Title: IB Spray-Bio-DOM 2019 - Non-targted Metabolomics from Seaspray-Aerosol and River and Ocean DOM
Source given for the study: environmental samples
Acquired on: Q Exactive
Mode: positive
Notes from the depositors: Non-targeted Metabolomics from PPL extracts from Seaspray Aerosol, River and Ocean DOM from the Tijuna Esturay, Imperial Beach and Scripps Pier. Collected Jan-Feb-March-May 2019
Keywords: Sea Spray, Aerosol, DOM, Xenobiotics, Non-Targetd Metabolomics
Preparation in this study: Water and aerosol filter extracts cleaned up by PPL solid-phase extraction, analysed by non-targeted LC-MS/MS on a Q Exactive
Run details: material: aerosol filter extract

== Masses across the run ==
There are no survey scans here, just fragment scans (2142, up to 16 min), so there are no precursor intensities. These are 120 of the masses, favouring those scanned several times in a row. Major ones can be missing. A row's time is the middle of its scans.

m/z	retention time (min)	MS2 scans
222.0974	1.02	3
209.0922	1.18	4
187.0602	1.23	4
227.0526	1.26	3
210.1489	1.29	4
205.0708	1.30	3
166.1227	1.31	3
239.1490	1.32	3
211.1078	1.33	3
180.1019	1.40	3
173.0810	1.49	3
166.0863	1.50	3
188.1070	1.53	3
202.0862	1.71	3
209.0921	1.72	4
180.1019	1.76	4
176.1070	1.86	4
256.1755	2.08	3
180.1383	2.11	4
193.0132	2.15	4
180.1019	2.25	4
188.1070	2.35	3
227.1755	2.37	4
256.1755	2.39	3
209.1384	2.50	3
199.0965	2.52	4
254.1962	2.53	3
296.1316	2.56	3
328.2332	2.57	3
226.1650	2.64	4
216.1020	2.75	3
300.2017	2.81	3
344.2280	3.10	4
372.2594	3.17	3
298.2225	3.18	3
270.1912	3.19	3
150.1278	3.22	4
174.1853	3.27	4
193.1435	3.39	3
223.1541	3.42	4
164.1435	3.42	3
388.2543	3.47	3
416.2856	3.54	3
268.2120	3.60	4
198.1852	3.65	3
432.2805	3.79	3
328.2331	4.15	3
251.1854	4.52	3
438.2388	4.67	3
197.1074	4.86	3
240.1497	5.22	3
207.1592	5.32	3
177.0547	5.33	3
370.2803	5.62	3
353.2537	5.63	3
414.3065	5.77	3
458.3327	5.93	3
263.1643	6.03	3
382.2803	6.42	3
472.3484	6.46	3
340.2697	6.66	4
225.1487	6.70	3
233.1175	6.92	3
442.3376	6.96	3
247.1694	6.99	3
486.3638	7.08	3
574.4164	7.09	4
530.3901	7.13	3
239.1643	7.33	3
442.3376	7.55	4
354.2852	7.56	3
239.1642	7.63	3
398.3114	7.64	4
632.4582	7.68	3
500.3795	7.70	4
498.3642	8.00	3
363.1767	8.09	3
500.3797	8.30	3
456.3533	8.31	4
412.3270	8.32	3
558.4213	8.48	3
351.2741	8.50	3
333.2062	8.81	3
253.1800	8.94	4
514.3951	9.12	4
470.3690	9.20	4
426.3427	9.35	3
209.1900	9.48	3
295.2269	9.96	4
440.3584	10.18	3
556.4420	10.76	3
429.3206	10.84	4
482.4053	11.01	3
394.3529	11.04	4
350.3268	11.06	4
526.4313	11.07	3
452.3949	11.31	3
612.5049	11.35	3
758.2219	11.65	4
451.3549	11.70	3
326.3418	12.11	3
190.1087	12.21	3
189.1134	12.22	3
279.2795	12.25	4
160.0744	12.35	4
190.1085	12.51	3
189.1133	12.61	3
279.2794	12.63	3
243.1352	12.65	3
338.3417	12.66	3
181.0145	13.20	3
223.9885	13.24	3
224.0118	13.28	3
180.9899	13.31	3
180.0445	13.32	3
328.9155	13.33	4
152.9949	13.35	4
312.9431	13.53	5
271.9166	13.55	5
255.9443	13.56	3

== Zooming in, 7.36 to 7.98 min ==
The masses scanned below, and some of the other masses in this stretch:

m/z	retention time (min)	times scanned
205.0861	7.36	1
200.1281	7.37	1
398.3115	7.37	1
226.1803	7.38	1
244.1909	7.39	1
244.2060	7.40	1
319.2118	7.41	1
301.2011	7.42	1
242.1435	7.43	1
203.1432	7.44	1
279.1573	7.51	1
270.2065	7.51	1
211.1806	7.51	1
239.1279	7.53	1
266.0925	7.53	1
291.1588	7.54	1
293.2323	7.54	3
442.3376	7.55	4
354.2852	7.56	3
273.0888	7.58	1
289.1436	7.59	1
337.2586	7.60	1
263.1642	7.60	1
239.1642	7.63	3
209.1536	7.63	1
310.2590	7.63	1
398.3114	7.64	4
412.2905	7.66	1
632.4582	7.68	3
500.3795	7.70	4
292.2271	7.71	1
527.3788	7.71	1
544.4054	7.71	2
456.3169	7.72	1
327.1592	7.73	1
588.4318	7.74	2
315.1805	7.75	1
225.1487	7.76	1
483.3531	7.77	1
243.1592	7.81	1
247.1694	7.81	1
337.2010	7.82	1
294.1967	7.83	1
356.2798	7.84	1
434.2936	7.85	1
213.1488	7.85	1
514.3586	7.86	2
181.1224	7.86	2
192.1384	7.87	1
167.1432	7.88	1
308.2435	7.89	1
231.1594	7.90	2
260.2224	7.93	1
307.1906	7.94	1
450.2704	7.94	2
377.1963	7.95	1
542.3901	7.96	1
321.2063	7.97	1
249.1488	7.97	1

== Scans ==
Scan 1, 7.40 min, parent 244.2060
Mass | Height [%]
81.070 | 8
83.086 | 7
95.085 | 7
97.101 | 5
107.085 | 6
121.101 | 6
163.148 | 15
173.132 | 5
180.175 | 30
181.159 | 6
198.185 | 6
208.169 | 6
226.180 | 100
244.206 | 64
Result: Fragments with one fitting formula: 163.148 C12H19+, 107.085 C8H11+, 95.085 C7H11+, 83.086 C6H11+, 81.070 C6H9+.

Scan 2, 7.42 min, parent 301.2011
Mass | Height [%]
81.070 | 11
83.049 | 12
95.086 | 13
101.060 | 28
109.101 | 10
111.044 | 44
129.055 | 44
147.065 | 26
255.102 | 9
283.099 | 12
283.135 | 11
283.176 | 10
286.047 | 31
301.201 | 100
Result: Peaks explained: 147.065 C6H11O4+, 129.055 C6H9O3+, 111.044 C6H7O2+, 101.060 C5H9O2+. The ion is C16H29O5+. (p = 0.97)

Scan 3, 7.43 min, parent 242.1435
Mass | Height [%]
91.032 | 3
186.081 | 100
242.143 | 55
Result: Assigned product ions: 186.081 C6H12N5S+, 91.032 C2H7N2S+. C10H19N5S, seen as [M+H]+. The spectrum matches Terbutryn, CCNc1nc(NC(C)(C)C)nc(SC)n1 (MSI level 2).

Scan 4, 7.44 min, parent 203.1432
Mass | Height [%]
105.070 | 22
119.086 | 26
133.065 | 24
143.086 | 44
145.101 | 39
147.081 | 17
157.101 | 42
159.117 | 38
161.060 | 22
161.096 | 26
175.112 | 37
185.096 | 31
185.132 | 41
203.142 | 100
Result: Peaks explained: 185.132 C14H17+, 157.101 C12H13+, 145.101 C11H13+, 143.086 C11H11+. The ion is C14H19O+. (p = 1.00)

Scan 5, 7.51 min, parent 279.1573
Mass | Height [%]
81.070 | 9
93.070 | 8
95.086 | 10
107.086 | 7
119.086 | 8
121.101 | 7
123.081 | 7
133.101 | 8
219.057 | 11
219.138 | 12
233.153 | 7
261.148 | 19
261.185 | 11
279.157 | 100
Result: Ion formula probably C14H24NaO4+. This scan alone may not settle the call. (p = 0.72)

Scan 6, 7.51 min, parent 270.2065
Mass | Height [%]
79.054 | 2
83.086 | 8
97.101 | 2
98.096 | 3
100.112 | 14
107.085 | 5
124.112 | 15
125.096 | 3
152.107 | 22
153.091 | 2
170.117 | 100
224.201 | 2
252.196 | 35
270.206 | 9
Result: Ion C15H28NO3+, likely [M+H]+ of C15H27NO3; structure open. (p = 0.98)

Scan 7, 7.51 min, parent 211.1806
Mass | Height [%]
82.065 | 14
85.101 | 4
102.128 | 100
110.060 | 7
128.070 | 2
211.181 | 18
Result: The ion is C12H23N2O+. (p = 1.00)

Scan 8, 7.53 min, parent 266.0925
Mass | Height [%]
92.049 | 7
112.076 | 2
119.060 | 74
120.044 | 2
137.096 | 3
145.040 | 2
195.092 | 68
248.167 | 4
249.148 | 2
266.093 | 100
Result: Assigned product ions: 195.092 C13H11N2+, 119.060 C7H7N2+. Ion C15H12N3O2+, likely [M+H]+ of C15H11N3O2; structure open. (p = 0.85)

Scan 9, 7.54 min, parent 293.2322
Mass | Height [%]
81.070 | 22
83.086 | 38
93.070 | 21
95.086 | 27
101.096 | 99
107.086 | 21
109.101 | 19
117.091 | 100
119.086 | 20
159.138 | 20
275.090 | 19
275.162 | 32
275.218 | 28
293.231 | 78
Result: Fragments: 117.091 C6H13O2+, 101.096 C6H13O+, 95.086 C7H11+, 83.086 C6H11+. Ion C15H33O5+, likely [M+H]+ of C15H32O5; structure open. (p = 0.93)

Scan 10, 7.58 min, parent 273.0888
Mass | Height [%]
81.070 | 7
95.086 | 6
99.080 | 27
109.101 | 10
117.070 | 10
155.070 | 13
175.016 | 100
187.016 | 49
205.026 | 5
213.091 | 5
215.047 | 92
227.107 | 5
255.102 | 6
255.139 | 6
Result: Ion formula probably C12H18O5P+. (p = 0.78)

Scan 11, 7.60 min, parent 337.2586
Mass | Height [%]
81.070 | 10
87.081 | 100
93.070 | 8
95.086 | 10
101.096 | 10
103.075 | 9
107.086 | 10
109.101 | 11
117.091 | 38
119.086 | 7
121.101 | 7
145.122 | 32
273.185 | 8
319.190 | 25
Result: Ion C17H37O6+, likely [M+H]+ of C17H36O6; structure open. (p = 0.94).
Structure candidates for C17H36O6 [M+H]+, most likely first:
CCOCC(C)OCC(C)OCC(C)OCC(C)OCC(C)O 0.34
CCOC(C)COC(C)COC(C)COC(C)COC(C)CO 0.08
not listed 0.58

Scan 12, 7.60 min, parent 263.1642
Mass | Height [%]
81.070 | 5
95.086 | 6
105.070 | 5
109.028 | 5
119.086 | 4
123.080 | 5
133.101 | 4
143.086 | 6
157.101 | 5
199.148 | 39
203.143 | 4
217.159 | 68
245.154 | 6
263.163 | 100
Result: Assigned ions: 217.159 C15H21O+, 199.148 C15H19+, 95.086 C7H11+. Ion C16H23O3+, likely [M+H]+ of C16H22O3; structure open. (p = 0.92)

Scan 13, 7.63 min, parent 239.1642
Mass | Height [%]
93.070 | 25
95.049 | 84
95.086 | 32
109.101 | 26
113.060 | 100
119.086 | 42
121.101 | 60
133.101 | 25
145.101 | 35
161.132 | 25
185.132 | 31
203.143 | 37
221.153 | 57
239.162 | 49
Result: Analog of 7-methylidene-10-oxo-4-propan-2-ylundec-5-enoic acid (C=C(C=CC(CCC(=O)O)C(C)C)CCC(C)=O); mass difference -14.0157, -CH2. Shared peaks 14, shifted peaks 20. That gives C14H22O3 ([M+H]+). Most simply one CH2 fewer (demethylated form or lower homolog), position undetermined. The scaffold is a hypothesis.

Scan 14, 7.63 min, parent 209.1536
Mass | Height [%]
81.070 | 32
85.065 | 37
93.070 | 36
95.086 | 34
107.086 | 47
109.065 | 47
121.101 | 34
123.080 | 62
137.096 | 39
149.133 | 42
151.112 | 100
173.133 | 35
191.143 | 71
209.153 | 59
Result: Fragment formulas: 191.143 C13H19O+, 151.112 C10H15O+. The ion is C13H21O2+. (p = 1.00)

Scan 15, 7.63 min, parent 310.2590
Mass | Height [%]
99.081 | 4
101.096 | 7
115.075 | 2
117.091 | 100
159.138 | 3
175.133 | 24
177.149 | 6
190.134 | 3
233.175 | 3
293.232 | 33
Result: Ion C15H36NO5+, likely [M+NH4]+ of C15H32O5; structure open. (p = 0.96).
Structure candidates for C15H32O5 [M+NH4]+, most likely first:
CCCOCC(C)OCC(C)OCC(C)OCC(C)O 0.08
CC(C)OC(C)COC(C)COC(C)COC(C)CO 0.05
2-[2-[2-(2-propoxypropoxy)propoxy]propoxy]propan-1-ol, CCCOC(C)COC(C)COC(C)COC(C)CO (in silico) 0.04
CCCOCCCOCCCOCCCOCCCO (in silico) 0.03
CC(O)COC(C)COC(C)COC(C)COC(C)C 0.03
not listed 0.77

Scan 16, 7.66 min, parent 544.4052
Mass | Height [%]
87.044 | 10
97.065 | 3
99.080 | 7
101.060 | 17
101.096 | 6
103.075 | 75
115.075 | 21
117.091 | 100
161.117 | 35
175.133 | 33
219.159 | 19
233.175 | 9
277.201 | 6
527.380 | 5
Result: Fragments: 175.133 C9H19O3+, 161.117 C8H17O3+, 117.091 C6H13O2+, 103.075 C5H11O2+. Ion C26H58NO10+, likely [M+NH4]+ of C26H54O10; structure open. (p = 0.99).
Structure candidates for C26H54O10 [M+NH4]+, most likely first:
CC(O)COC(C)COC(C)COC(C)COC(C)COC(C)COC(C)COC(C)COCCO (in silico) 0.15
CCOCC(O)COC(C)COC(C)COC(C)COC(C)COC(C)COC(C)COC(C)CO 0.05
CC(CO)OCC(C)OCC(C)OCC(C)OCC(C)OCC(C)OCC(C)OCC(C)OCCO (in silico) 0.05
not listed 0.75

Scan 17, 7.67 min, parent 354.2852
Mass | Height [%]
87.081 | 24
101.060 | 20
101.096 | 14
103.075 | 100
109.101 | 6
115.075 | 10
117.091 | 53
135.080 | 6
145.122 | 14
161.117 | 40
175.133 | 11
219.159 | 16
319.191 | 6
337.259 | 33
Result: Appears at about the same time as scan 11, and together they fit one molecule, C17H36O6, as [M+H]+ there and [M+NH4]+ here. So this ion is probably C17H40NO6+.

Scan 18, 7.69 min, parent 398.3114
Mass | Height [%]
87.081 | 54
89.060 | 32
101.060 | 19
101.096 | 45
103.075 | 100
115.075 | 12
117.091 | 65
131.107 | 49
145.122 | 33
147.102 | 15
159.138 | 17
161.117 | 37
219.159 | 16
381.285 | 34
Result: Assigned ions: 131.107 C7H15O2+, 117.091 C6H13O2+, 103.075 C5H11O2+, 87.081 C5H11O+. Ion C19H44NO7+, likely [M+NH4]+ of C19H40O7; structure open. (p = 0.94).
Structure candidates for C19H40O7 [M+NH4]+, most likely first:
CCCCOCCOCCOCCOCCOCCOCCOCCC 0.20
not listed 0.80

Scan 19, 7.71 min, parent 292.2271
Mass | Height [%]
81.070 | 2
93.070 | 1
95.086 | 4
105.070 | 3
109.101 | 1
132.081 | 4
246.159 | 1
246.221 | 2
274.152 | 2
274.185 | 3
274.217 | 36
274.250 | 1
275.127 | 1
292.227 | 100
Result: Peaks explained: 274.217 C18H28NO+, 246.221 C17H28N+, 132.081 C9H10N+, 105.070 C8H9+, 95.086 C7H11+, 81.070 C6H9+. The ion is C18H30NO2+. (p = 0.99)

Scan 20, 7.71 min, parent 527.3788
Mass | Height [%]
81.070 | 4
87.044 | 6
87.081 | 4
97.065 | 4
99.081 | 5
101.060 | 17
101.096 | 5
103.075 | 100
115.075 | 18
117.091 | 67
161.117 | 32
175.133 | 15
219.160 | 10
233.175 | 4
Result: Appears at about the same time as scan 16, and together they fit one molecule, C26H54O10, as [M+NH4]+ there and [M+H]+ here. That would make the ion C26H55O10+.

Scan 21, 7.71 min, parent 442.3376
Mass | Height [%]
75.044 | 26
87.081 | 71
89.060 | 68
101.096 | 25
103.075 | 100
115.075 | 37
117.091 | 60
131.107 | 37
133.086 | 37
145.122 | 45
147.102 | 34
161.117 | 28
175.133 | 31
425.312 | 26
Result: Ion C21H48NO8+, likely [M+NH4]+ of C21H44O8; structure open. (p = 0.98)

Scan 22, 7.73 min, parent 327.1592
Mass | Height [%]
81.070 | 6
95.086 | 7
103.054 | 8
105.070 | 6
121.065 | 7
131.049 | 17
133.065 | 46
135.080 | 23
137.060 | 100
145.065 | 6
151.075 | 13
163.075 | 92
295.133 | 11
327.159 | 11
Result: The ion is C20H23O4+. (p = 1.00)

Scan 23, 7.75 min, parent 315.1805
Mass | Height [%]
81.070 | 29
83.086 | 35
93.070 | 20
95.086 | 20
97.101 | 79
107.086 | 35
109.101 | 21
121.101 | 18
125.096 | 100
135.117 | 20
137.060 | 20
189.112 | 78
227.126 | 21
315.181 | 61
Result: Mass differences fit C6H12O6 to 135.117. Ion C16H27O6+, likely [M+H]+ of C16H26O6; structure open. (p = 0.72)

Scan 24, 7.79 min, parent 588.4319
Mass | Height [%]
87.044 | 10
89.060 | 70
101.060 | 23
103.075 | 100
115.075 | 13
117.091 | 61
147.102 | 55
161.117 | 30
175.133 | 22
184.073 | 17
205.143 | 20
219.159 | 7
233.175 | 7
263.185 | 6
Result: Ion C28H62NO11+, likely [M+NH4]+ of C28H58O11; structure open. (p = 0.95)

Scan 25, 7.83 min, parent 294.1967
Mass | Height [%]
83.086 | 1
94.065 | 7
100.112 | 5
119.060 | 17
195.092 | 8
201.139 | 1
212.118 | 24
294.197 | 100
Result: Peaks explained: 212.118 C13H14N3+, 201.139 C13H17N2+, 195.092 C13H11N2+, 119.060 C7H7N2+, 100.112 C6H14N+, 94.065 C6H8N+. Ion C19H24N3+, likely [M+H]+ of C19H23N3; structure open. (p = 0.98). Likely class: Benzene and substituted derivatives.
Structure candidates for C19H23N3 [M+H]+, most likely first:
2-cyclohexyl-1,3-diphenylguanidine, c1ccc(NC(=NC2CCCCC2)Nc2ccccc2)cc1 0.30
not listed 0.70

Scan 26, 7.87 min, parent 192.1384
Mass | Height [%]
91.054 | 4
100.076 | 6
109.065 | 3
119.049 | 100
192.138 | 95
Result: Fragment formulas: 119.049 C8H7O+, 100.076 C5H10NO+. The ion is C12H18NO+. (p = 1.00) Likely class: Benzene and substituted derivatives.

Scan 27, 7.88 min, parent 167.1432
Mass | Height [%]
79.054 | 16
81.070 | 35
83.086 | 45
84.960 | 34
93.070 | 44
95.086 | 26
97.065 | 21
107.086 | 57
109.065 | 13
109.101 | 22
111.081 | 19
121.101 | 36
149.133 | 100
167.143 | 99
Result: The ion is C11H19O+. (p = 1.00)

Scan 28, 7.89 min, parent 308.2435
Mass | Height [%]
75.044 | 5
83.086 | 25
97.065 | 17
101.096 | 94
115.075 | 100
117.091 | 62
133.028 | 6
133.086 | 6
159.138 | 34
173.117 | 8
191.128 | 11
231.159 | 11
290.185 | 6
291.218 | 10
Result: Ion C15H34NO5+, likely [M+NH4]+ of C15H30O5; structure open. (p = 0.91)

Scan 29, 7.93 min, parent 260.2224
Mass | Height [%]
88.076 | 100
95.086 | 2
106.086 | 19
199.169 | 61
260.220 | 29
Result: Ion C14H30NO3+, likely [M+H]+ of C14H29NO3; structure open. (p = 1.00)

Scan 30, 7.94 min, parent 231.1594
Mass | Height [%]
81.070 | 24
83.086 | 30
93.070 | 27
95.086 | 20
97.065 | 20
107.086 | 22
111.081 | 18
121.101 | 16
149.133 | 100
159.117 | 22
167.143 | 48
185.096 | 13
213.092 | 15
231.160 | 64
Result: Tentative: Dodecanedioic acid (C12H22O4, [M+H]+), O=C(O)CCCCCCCCCCC(=O)O, or a close isomer. In shorthand, FA 12:1;O2. Chain, branch and double-bond positions are not determined.

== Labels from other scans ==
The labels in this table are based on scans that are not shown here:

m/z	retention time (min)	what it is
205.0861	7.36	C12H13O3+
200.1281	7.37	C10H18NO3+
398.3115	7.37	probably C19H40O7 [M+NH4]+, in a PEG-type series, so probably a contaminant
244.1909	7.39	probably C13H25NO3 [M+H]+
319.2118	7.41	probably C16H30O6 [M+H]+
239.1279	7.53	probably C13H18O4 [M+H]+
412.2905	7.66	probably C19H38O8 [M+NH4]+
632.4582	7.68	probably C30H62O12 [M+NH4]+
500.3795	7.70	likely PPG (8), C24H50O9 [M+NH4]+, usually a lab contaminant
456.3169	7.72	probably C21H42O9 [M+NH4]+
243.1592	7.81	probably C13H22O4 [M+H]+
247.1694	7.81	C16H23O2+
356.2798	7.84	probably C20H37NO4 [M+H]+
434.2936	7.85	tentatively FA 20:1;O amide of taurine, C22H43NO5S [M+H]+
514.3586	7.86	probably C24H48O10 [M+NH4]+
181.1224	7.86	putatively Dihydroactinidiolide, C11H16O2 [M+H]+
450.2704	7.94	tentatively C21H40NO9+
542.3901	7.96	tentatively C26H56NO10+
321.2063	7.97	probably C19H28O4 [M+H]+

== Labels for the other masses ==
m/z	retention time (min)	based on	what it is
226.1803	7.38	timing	probably [M+H-H2O]+ of the molecule that gives 244.1909 (C13H25NO3)
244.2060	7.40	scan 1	unassigned
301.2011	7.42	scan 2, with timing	probably [M+H-H2O]+ of the molecule that gives 319.2118 (C16H30O6)
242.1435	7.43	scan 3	putatively Terbutryn, C10H19N5S [M+H]+
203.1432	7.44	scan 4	C14H19O+
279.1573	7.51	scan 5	tentatively C14H24NaO4+
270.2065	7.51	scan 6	probably C15H27NO3 [M+H]+
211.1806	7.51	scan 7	C12H23N2O+
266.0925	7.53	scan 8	probably C15H11N3O2 [M+H]+
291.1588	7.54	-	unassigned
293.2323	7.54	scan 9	probably C15H32O5 [M+H]+
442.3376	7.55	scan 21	probably C21H44O8 [M+NH4]+, in a PEG-type series, so probably a contaminant
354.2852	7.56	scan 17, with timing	probably [M+NH4]+ of the molecule that gives 337.2586 (C17H36O6)
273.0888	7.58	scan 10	tentatively C12H18O5P+
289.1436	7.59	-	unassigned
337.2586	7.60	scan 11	probably C17H36O6 [M+H]+
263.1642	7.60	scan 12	probably C16H22O3 [M+H]+
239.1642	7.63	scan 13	probably C14H22O3 [M+H]+
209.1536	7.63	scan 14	C13H21O2+
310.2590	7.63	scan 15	probably C15H32O5 [M+NH4]+, in a PEG-type series, so probably a contaminant
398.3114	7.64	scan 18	probably C19H40O7 [M+NH4]+, in a PEG-type series, so probably a contaminant
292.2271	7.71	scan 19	C18H30NO2+
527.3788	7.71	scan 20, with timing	probably [M+H]+ of the molecule that gives 544.4054 (C26H54O10)
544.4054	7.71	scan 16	probably C26H54O10 [M+NH4]+
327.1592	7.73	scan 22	C20H23O4+
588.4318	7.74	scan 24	probably C28H58O11 [M+NH4]+
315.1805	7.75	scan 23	probably C16H26O6 [M+H]+
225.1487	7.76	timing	probably [M+H-H2O]+ of the molecule that gives 243.1592 (C13H22O4)
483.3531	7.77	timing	probably [M+H]+ of the molecule that gives 500.3795 (likely PPG (8)), usually a lab contaminant
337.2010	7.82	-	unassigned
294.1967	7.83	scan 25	probably C19H23N3 [M+H]+
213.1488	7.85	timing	probably [M+H-H2O]+ of the molecule that gives 231.1594 (tentatively Dodecanedioic acid or an isomer)
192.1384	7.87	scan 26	C12H18NO+
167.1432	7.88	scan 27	C11H19O+
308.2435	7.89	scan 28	probably C15H30O5 [M+NH4]+
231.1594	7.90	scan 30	tentatively Dodecanedioic acid or an isomer, C12H22O4 [M+H]+
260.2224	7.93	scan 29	probably C14H29NO3 [M+H]+
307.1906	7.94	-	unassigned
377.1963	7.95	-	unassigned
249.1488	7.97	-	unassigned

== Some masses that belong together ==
- At 7.39 min, 2 masses probably come from one molecule, C13H25NO3: 244.1909 [M+H]+ and 226.1803 [M+H-H2O]+.
- At 7.41 min, 2 masses probably come from one molecule, C16H30O6: 319.2118 [M+H]+ and 301.2011 [M+H-H2O]+.
- At 7.60 min, 2 masses probably come from one molecule, C17H36O6: 337.2586 [M+H]+ and 354.2852 [M+NH4]+.
- At 7.70 min, 2 masses probably come from one molecule, likely PPG (8) (C24H50O9), usually a lab contaminant: 500.3795 [M+NH4]+ and 483.3531 [M+H]+.
- At 7.71 min, 2 masses probably come from one molecule, C26H54O10: 544.4054 [M+NH4]+ and 527.3788 [M+H]+.
- At 7.81 min, 2 masses probably come from one molecule, C13H22O4: 243.1592 [M+H]+ and 225.1487 [M+H-H2O]+.
- At 7.90 min, 2 masses probably come from one molecule, tentatively Dodecanedioic acid or an isomer (C12H22O4): 231.1594 [M+H]+ and 213.1488 [M+H-H2O]+.